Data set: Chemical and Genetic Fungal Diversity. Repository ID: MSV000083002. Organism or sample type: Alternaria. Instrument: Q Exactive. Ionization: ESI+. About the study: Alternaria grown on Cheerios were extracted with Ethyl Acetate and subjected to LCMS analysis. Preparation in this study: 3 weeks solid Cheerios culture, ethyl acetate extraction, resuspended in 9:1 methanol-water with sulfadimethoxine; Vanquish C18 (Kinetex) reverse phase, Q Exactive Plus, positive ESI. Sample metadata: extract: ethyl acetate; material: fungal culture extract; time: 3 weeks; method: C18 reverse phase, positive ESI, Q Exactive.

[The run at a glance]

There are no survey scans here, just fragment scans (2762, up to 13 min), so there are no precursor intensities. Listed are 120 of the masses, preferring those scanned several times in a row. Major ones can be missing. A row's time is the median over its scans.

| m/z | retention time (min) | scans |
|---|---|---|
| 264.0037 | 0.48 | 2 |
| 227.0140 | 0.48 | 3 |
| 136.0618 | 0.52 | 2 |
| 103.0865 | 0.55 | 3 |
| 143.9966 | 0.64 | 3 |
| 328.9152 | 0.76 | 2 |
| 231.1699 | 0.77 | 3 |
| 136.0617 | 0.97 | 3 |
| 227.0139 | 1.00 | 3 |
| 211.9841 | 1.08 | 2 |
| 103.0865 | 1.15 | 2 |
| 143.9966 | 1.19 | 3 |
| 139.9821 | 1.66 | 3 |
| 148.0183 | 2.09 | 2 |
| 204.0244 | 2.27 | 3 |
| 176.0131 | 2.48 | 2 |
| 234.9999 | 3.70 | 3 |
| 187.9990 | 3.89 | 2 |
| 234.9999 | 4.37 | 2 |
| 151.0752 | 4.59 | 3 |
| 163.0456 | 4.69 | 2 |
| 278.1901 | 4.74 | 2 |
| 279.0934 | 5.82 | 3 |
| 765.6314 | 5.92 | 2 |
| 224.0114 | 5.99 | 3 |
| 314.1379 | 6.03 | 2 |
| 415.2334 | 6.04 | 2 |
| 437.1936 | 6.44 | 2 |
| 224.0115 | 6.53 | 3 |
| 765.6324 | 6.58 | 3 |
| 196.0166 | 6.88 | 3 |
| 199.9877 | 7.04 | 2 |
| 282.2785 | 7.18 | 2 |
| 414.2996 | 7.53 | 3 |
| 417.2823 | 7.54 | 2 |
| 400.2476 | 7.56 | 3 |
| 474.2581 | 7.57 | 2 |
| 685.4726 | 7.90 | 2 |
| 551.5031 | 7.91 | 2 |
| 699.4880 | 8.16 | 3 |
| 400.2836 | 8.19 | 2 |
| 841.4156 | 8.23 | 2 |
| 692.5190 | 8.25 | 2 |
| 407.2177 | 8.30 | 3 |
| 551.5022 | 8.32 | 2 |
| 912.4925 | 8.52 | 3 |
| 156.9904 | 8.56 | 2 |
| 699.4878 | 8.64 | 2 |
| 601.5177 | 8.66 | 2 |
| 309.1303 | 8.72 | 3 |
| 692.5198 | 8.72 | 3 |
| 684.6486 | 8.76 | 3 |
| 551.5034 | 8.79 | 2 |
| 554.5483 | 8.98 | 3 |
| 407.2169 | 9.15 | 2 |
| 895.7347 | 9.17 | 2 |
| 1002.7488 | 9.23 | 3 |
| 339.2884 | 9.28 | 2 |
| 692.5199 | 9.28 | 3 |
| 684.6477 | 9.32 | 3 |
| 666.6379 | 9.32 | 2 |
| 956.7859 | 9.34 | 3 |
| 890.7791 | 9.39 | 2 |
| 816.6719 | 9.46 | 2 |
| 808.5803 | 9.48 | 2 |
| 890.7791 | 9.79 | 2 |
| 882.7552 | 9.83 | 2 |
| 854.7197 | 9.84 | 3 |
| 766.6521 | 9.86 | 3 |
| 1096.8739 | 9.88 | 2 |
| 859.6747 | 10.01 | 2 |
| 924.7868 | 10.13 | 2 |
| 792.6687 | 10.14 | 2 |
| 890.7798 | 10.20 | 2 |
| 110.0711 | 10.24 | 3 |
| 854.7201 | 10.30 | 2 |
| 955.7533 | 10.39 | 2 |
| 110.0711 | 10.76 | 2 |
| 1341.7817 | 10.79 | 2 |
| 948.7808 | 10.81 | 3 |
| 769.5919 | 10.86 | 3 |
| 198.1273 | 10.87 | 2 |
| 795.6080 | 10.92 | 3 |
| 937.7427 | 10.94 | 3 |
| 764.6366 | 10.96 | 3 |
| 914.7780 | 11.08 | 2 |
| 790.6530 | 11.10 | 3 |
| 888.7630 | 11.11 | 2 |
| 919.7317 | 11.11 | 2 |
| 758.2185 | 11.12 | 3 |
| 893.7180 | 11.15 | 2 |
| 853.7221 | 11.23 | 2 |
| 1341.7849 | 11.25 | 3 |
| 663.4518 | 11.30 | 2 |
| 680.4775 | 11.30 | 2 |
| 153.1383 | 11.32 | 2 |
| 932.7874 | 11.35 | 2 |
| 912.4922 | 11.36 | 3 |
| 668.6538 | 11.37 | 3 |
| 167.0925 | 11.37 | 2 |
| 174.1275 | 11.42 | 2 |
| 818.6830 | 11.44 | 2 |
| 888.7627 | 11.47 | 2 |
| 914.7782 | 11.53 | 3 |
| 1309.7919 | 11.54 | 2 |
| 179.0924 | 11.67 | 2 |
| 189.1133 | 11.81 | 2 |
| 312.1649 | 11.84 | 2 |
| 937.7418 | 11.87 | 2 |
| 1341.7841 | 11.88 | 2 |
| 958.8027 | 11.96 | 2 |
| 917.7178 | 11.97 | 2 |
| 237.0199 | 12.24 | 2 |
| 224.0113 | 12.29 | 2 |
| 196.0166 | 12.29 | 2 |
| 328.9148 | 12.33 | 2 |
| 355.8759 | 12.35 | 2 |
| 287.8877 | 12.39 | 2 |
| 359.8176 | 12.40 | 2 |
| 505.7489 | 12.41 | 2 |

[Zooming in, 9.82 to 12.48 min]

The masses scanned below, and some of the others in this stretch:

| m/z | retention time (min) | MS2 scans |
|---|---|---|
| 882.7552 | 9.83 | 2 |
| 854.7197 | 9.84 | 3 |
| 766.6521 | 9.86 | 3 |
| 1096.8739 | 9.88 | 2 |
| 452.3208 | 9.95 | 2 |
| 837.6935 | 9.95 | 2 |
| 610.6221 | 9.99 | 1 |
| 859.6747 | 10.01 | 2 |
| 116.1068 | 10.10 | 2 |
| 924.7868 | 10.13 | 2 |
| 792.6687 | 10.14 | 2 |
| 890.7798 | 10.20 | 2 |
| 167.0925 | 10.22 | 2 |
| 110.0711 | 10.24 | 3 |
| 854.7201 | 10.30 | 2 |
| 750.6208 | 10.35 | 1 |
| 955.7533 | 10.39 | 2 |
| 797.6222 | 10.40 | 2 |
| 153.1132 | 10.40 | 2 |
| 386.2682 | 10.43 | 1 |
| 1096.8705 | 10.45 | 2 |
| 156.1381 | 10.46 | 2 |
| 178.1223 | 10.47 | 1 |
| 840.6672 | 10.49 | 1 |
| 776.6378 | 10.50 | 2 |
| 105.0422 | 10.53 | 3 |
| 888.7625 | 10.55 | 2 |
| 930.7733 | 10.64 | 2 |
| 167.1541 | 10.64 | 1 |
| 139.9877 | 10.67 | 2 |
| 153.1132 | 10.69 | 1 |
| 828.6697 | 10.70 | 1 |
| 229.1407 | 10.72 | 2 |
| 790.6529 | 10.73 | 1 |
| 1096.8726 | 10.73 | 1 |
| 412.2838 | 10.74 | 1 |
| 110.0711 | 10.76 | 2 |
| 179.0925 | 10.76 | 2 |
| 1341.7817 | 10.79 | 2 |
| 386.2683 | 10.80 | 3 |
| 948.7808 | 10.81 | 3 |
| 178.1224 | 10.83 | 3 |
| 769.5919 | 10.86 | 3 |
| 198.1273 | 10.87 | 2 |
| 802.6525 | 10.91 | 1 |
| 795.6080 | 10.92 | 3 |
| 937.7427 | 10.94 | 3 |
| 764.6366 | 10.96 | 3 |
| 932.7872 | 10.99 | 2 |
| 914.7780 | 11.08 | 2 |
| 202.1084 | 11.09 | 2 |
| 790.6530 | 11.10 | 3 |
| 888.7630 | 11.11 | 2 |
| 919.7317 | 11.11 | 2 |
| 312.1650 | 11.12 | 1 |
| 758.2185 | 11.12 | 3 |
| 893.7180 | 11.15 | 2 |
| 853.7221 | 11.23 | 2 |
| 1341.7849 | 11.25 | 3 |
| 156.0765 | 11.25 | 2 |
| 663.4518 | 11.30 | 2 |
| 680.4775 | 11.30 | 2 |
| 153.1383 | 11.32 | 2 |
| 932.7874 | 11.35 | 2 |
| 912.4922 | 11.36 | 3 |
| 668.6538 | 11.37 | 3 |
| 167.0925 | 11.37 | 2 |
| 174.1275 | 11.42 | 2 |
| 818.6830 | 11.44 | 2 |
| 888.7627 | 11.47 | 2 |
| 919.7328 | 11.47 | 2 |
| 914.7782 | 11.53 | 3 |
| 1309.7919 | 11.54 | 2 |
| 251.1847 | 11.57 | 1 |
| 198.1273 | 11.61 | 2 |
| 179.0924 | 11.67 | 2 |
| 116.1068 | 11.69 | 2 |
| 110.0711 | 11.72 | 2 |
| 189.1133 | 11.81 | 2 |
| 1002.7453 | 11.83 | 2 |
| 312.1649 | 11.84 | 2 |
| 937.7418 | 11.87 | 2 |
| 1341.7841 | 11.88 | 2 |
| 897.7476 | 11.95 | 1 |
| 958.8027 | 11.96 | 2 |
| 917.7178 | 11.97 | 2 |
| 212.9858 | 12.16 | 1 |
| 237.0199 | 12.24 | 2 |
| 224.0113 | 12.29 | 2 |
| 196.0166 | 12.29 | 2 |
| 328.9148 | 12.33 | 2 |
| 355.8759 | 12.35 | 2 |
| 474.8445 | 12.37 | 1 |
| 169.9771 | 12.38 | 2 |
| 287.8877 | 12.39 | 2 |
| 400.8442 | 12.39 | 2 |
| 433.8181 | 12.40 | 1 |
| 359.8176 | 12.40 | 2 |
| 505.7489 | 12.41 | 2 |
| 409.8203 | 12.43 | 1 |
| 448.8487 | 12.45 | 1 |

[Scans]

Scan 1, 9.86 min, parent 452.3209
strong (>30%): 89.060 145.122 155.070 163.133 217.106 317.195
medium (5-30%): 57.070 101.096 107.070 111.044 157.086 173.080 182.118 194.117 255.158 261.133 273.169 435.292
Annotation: Assigned ions: 217.106 C10H17O5+, 163.133 C8H19O3+, 155.070 C8H11O3+, 145.122 C8H17O2+, 107.070 C4H11O3+, 89.060 C4H9O2+. [M+NH4]+ of C22H42O8; best candidate, uncertain: Bis[2-(2-butoxyethoxy)ethyl] hexandioate, CCCCOCCOCCOC(=O)CCCCC(=O)OCCOCCOCCCC.
Possible structures for C22H42O8 [M+NH4]+ (probability): Bis[2-(2-butoxyethoxy)ethyl] hexandioate, CCCCOCCOCCOC(=O)CCCCC(=O)OCCOCCOCCCC, p=69% | other, p=31%

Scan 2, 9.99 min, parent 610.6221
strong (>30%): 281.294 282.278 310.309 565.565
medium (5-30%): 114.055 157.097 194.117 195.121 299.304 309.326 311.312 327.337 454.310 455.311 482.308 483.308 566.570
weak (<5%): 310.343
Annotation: Mass differences fit C2H7N to 565.565. Fragments with one fitting formula: 157.097 C7H13N2O2+, 114.055 C5H8NO2+. Formula candidates: C38H80N3O2+, score 0.10.

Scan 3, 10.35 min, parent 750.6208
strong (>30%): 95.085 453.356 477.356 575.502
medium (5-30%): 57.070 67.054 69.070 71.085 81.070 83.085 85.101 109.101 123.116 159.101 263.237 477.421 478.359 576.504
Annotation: Fragment formulas: 477.356 C29H49O5+, 453.356 C27H49O5+, 95.085 C7H11+. Tentative composition C45H84NO7+.

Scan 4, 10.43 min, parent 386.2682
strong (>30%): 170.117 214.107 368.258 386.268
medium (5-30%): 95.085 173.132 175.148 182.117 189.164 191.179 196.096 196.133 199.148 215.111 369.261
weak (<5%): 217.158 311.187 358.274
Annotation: Mass differences fit H2O to 368.258. Assigned product ions: 368.258 C24H34NO2+, 196.133 C11H18NO2+, 173.132 C13H17+, 170.117 C9H16NO2+. Ion C24H36NO3+, likely [M+H]+ of C24H35NO3; structure open.

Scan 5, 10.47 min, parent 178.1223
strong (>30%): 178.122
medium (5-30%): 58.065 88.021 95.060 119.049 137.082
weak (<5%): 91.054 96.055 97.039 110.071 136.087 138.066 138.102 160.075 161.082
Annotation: Mass differences fit C3H9N to 119.049. Assigned product ions: 119.049 C8H7O+, 58.065 C3H8N+. Ion C11H16NO+, likely [M]+ of C11H16NO; structure open.

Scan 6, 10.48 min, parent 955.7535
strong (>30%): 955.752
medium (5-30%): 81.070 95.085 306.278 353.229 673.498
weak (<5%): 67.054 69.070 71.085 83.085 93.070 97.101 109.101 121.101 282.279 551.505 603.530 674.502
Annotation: Peaks explained: 673.498 C39H70NaO7+, 353.229 C18H34NaO5+, 95.085 C7H11+. Tentative composition C57H104NaO9+.

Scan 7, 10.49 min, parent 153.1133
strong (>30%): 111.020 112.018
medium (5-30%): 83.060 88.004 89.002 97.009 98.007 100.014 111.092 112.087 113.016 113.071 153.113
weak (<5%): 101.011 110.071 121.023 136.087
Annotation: Composition C7H13N4+; not identified further. This scan alone may not settle the call. Much of the strong signal is not assigned to this ion.

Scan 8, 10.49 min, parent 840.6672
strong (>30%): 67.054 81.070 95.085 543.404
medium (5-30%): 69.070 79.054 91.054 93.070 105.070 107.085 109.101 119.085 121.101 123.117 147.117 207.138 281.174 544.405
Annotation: Assigned product ions: 543.404 C34H55O5+, 81.070 C6H9+. Tentative composition C52H90NO7+.

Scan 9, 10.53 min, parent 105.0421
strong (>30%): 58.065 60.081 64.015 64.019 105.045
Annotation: Fragments: 64.019 C4H2N+, 64.015 C2H3NNa+. Tentative composition C4H6N2Na+.

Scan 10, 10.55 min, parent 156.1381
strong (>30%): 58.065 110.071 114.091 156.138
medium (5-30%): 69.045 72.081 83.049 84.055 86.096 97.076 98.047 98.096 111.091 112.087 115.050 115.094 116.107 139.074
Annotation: Mass differences fit C3H6 to 114.091. Assigned ions: 116.107 C6H14NO+, 114.091 C6H12NO+, 58.065 C3H8N+. [M+H]+ of C9H17NO; best candidate, uncertain: Triacetonamine, CC1(C)CC(=O)CC(C)(C)N1.
Possible structures for C9H17NO [M+H]+ (probability): Triacetonamine, CC1(C)CC(=O)CC(C)(C)N1, p=57% | other, p=43%

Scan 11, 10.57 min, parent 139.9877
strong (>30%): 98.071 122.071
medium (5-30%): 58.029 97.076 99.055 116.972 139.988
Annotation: Unknown.

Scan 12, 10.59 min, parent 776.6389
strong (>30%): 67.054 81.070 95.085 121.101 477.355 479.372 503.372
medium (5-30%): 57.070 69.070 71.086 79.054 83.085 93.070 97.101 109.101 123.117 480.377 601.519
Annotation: Fragment formulas: 503.372 C31H51O5+, 479.372 C29H51O5+, 477.355 C29H49O5+, 95.085 C7H11+, 81.070 C6H9+, 67.054 C5H7+. Tentative composition C47H86NO7+.

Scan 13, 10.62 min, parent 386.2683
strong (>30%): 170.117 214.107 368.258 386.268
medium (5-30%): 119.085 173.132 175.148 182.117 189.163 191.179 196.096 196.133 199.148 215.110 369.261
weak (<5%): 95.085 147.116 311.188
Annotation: Mass differences fit H2O to 368.258. Assigned product ions: 368.258 C24H34NO2+, 170.117 C9H16NO2+. Ion C24H36NO3+, likely [M+H]+ of C24H35NO3; structure open.

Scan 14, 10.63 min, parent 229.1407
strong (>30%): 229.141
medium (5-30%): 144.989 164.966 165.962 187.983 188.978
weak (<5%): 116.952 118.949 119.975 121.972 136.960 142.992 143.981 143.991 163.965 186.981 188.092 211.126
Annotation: Tentative composition C10H22NaO4+. This ion alone may not settle the call.

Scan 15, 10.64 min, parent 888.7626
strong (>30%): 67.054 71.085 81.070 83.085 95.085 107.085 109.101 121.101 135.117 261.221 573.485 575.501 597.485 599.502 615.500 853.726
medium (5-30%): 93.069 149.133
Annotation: Mass differences fit H2O + NH3 to 853.726. Peaks explained: 95.085 C7H11+, 81.070 C6H9+. Tentative composition C55H102NO7+.

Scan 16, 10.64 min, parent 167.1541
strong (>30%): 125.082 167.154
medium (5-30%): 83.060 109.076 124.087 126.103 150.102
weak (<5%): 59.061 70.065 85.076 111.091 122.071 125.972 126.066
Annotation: Tentative composition C10H19N2+. The call may need more than this one scan.

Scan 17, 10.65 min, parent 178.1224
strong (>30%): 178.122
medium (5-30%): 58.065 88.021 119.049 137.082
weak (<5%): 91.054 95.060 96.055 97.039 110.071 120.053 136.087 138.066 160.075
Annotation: Mass differences fit C3H9N to 119.049. Fragments: 119.049 C8H7O+, 91.054 C7H7+, 58.065 C3H8N+. Ion C11H16NO+, likely [M]+ of C11H16NO; structure open.

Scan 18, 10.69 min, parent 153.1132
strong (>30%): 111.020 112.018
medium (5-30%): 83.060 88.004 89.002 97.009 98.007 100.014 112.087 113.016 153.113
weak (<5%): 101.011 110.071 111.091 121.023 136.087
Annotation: Composition C7H13N4+; not identified further. This scan alone may not settle the call. Much of the strong signal is not assigned to this ion.

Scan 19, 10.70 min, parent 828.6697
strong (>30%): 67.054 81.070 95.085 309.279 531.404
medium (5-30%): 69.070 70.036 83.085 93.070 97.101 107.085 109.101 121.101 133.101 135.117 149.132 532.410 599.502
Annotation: Fragments with one fitting formula: 149.132 C11H17+, 95.085 C7H11+, 93.070 C7H9+, 81.070 C6H9+, 67.054 C5H7+.

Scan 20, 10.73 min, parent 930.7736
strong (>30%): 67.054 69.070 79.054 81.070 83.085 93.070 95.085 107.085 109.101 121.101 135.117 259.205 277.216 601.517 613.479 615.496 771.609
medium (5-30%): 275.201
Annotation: Assigned product ions: 95.085 C7H11+, 81.070 C6H9+, 67.054 C5H7+. Ion C57H104NO8+, likely [M+NH4]+ of C57H100O8; structure open.

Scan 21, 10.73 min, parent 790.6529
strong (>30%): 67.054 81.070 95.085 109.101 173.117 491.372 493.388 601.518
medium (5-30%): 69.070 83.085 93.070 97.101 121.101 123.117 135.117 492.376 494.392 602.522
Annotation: Assigned product ions: 493.388 C30H53O5+, 491.372 C30H51O5+, 109.101 C8H13+. Ion C48H88NO7+, likely [M+NH4]+ of C48H84O7; structure open. Class: Glycerolipids.

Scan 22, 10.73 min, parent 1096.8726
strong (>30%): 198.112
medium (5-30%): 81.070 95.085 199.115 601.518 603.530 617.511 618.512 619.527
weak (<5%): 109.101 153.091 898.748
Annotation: Fragments with one fitting formula: 95.085 C7H11+, 81.070 C6H9+.

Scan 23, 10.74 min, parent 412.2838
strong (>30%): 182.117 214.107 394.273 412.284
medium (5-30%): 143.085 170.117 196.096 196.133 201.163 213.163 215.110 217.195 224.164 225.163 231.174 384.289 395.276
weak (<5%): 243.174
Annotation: Mass differences fit H2O to 394.273. Fragments: 394.273 C26H36NO2+, 213.163 C16H21+, 182.117 C10H16NO2+, 170.117 C9H16NO2+. Composition C26H38NO3+; not identified further.

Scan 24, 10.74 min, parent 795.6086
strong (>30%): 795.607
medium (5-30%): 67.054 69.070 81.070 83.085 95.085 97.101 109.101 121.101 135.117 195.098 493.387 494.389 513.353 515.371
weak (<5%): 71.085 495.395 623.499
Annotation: Tentative composition C48H84NaO7+.

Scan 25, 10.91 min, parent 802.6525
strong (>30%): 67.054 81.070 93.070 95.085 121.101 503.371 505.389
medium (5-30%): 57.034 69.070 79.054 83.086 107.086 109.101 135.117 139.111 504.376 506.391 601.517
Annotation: Fragments with one fitting formula: 121.101 C9H13+, 95.085 C7H11+, 93.070 C7H9+, 81.070 C6H9+, 67.054 C5H7+.

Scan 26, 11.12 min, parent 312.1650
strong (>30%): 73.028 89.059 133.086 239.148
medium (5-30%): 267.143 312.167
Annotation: Mass differences fit CH3NO to 267.143. Assigned ions: 267.143 C11H23O7+, 239.148 C10H23O6+, 133.086 C6H13O3+, 89.059 C4H9O2+, 73.028 C3H5O2+. Ion C12H26NO8+, likely [M+NH4]+ of C12H22O8; structure open.
Possible structures for C12H22O8 [M+NH4]+ (probability): O=COCCOCCOCCOCCOCCOC=O (in silico), p=16% | O=C(O)CCOCCOCCOCCOCCC(=O)O, p=5% | other, p=79%

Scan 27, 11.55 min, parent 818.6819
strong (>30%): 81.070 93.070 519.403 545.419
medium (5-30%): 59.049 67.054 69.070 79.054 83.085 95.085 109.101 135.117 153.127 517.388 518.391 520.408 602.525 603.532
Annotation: Fragments with one fitting formula: 135.117 C10H15+, 95.085 C7H11+, 93.070 C7H9+, 81.070 C6H9+, 67.054 C5H7+.

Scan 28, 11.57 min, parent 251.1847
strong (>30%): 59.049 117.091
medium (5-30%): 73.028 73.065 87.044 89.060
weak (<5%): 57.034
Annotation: Peaks explained: 117.091 C6H13O2+, 59.049 C3H7O+. Tentatively Tetrapropylene glycol, CC(O)COC(C)COC(C)COC(C)CO or a related isomer (C12H26O5, [M+H]+).
Possible structures for C12H26O5 [M+H]+ (probability): Tetrapropylene glycol, CC(O)COC(C)COC(C)COC(C)CO, p=39% | CC(O)COC(C)COCC(C)OCC(C)O, p=3% | other, p=58%

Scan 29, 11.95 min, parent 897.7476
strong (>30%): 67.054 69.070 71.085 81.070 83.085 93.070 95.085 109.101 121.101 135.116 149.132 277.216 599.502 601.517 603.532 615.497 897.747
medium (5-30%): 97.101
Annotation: Tentative composition C55H102NaO7+. This ion alone may not settle the call.

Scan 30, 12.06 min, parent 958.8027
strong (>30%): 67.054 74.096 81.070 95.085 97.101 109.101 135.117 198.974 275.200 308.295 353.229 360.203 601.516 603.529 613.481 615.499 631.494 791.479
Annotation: Tentative composition C57H109NNaO8+. This ion alone may not settle the call.

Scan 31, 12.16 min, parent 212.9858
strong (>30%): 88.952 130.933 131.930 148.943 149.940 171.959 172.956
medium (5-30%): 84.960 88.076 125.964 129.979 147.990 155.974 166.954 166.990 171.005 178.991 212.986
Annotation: Reads as inorganic or metal-containing ion.

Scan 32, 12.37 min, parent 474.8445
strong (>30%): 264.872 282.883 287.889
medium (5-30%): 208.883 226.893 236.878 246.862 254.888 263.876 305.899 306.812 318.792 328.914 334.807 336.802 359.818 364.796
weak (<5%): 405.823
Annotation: Reads as inorganic or metal-containing ion.

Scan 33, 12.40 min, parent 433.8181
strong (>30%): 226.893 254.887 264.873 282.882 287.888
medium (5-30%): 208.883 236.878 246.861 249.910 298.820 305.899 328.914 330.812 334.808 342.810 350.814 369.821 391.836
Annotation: Reads as inorganic or metal-containing ion.

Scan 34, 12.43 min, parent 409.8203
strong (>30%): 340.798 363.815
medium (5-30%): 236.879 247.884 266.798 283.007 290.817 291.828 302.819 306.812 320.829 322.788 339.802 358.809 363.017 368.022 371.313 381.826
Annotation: Reads as inorganic or metal-containing ion.

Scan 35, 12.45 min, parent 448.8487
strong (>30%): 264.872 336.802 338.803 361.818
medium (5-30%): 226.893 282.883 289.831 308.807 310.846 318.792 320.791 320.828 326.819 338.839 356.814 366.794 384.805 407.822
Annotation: Reads as inorganic or metal-containing ion.

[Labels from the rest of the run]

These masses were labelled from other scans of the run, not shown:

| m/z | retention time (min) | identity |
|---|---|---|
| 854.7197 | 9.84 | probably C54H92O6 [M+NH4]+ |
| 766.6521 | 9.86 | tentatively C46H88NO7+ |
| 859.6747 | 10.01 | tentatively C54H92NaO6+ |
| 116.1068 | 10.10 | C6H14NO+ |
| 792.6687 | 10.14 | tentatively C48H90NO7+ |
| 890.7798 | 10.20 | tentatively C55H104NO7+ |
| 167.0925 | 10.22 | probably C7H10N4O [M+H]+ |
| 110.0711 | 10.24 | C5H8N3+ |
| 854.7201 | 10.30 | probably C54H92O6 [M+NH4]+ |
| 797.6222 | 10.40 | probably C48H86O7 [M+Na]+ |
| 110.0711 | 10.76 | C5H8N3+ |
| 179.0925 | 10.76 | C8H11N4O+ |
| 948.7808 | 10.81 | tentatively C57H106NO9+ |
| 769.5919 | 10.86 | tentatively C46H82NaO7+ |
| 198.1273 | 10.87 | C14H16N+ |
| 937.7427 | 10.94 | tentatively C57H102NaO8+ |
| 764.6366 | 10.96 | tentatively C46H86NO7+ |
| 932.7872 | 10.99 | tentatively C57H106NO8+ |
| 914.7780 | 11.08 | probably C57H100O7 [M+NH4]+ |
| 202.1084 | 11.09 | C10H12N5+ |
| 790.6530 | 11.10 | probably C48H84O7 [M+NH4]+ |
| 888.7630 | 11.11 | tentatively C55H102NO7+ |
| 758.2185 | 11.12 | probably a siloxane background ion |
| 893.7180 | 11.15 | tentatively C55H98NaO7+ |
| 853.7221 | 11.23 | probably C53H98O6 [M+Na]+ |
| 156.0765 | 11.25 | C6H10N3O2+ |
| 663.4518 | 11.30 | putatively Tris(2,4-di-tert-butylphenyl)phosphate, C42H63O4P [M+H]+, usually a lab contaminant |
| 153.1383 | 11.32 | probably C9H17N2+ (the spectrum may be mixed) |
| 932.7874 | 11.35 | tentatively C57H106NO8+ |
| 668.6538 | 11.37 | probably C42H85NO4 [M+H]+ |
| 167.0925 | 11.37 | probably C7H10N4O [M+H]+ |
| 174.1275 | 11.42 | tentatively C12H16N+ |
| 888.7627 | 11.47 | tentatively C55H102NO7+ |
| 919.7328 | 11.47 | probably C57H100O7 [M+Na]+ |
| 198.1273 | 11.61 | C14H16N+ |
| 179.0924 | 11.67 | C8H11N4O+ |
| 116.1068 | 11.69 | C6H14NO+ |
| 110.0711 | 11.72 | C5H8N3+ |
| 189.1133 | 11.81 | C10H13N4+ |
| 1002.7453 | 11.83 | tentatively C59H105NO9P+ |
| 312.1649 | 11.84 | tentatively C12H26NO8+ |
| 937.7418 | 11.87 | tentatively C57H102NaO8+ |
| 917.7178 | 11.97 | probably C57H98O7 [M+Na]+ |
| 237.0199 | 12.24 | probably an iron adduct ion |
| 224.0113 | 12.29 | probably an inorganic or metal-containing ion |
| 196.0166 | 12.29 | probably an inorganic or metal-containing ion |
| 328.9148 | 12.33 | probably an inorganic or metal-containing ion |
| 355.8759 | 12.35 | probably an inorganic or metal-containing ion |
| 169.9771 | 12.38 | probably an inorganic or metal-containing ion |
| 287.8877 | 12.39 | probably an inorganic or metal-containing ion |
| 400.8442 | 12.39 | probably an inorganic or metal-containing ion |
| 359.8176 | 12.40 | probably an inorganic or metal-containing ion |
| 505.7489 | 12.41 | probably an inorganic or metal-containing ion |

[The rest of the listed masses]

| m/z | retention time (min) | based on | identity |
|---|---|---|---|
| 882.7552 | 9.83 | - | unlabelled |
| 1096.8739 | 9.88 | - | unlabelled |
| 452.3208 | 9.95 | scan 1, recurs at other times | tentatively Bis[2-(2-butoxyethoxy)ethyl] hexandioate, C22H42O8 [M+NH4]+, usually a lab contaminant (perhaps background, or a peak's tail) |
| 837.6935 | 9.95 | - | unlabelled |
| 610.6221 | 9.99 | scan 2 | unlabelled |
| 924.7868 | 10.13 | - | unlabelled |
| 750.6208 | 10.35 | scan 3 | tentatively C45H84NO7+ |
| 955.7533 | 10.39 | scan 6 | tentatively C57H104NaO9+ |
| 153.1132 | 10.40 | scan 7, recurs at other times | probably C7H13N4+ (the spectrum may be mixed) (perhaps background, or a peak's tail) |
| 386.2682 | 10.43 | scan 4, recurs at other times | probably C24H35NO3 [M+H]+ (perhaps background, or a peak's tail) |
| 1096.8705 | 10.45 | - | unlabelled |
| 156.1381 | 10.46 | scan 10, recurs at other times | tentatively Triacetonamine, C9H17NO [M+H]+, usually a lab contaminant (perhaps background, or a peak's tail) |
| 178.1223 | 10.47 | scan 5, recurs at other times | probably C11H16NO [M]+ (perhaps background, or a peak's tail) |
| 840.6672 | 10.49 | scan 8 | tentatively C52H90NO7+ |
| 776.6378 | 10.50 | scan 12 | tentatively C47H86NO7+ |
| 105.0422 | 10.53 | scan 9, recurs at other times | tentatively C4H6N2Na+ (perhaps background, or a peak's tail) |
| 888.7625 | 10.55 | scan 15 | tentatively C55H102NO7+ |
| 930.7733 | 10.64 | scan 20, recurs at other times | probably C57H100O8 [M+NH4]+ (perhaps background, or a peak's tail) |
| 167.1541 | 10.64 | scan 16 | tentatively C10H19N2+ |
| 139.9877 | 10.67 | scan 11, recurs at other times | unlabelled (perhaps background, or a peak's tail) |
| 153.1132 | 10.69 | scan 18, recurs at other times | probably C7H13N4+ (the spectrum may be mixed) (perhaps background, or a peak's tail) |
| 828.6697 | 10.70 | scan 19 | unlabelled |
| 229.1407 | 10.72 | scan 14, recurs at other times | tentatively C10H22NaO4+ (perhaps background, or a peak's tail) |
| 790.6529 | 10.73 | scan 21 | probably C48H84O7 [M+NH4]+ |
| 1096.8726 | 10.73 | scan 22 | unlabelled |
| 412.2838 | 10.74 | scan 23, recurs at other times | C26H38NO3+ (perhaps background, or a peak's tail) |
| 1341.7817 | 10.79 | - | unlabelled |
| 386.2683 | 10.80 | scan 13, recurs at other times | probably C24H35NO3 [M+H]+ (perhaps background, or a peak's tail) |
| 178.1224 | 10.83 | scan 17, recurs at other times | probably C11H16NO [M]+ (perhaps background, or a peak's tail) |
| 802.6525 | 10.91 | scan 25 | unlabelled |
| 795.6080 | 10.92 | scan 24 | tentatively C48H84NaO7+ |
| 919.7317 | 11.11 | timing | probably [M+Na]+ of the molecule that gives 914.7780 (C57H100O7) |
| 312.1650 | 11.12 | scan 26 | probably C12H22O8 [M+NH4]+ |
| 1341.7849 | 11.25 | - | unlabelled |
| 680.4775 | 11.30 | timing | probably [M+NH4]+ of the molecule that gives 663.4518 (putatively Tris(2,4-di-tert-butylphenyl)phosphate), usually a lab contaminant |
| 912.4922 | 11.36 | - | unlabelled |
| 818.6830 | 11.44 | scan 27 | unlabelled |
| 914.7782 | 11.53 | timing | probably [M+NH4]+ of the molecule that gives 919.7328 (C57H100O7) |
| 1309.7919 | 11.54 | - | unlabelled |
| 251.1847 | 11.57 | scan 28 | tentatively Tetrapropylene glycol or an isomer, C12H26O5 [M+H]+, usually a lab contaminant |
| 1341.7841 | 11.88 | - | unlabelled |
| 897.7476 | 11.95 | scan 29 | tentatively C55H102NaO7+ |
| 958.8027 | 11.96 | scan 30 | tentatively C57H109NNaO8+ |
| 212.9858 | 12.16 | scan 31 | probably an inorganic or metal-containing ion |
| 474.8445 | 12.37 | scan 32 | probably an inorganic or metal-containing ion |
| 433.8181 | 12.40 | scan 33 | probably an inorganic or metal-containing ion |
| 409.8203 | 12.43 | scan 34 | probably an inorganic or metal-containing ion |
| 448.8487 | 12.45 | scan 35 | probably an inorganic or metal-containing ion |

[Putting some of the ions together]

- At 11.08 min, 2 masses probably come from one molecule, C57H100O7: 914.7780 [M+NH4]+ and 919.7317 [M+Na]+.
- At 11.30 min, 2 masses probably come from one molecule, putatively Tris(2,4-di-tert-butylphenyl)phosphate (C42H63O4P), usually a lab contaminant: 663.4518 [M+H]+ and 680.4775 [M+NH4]+.
- At 11.47 min, 2 masses probably come from one molecule, C57H100O7: 919.7328 [M+Na]+ and 914.7782 [M+NH4]+.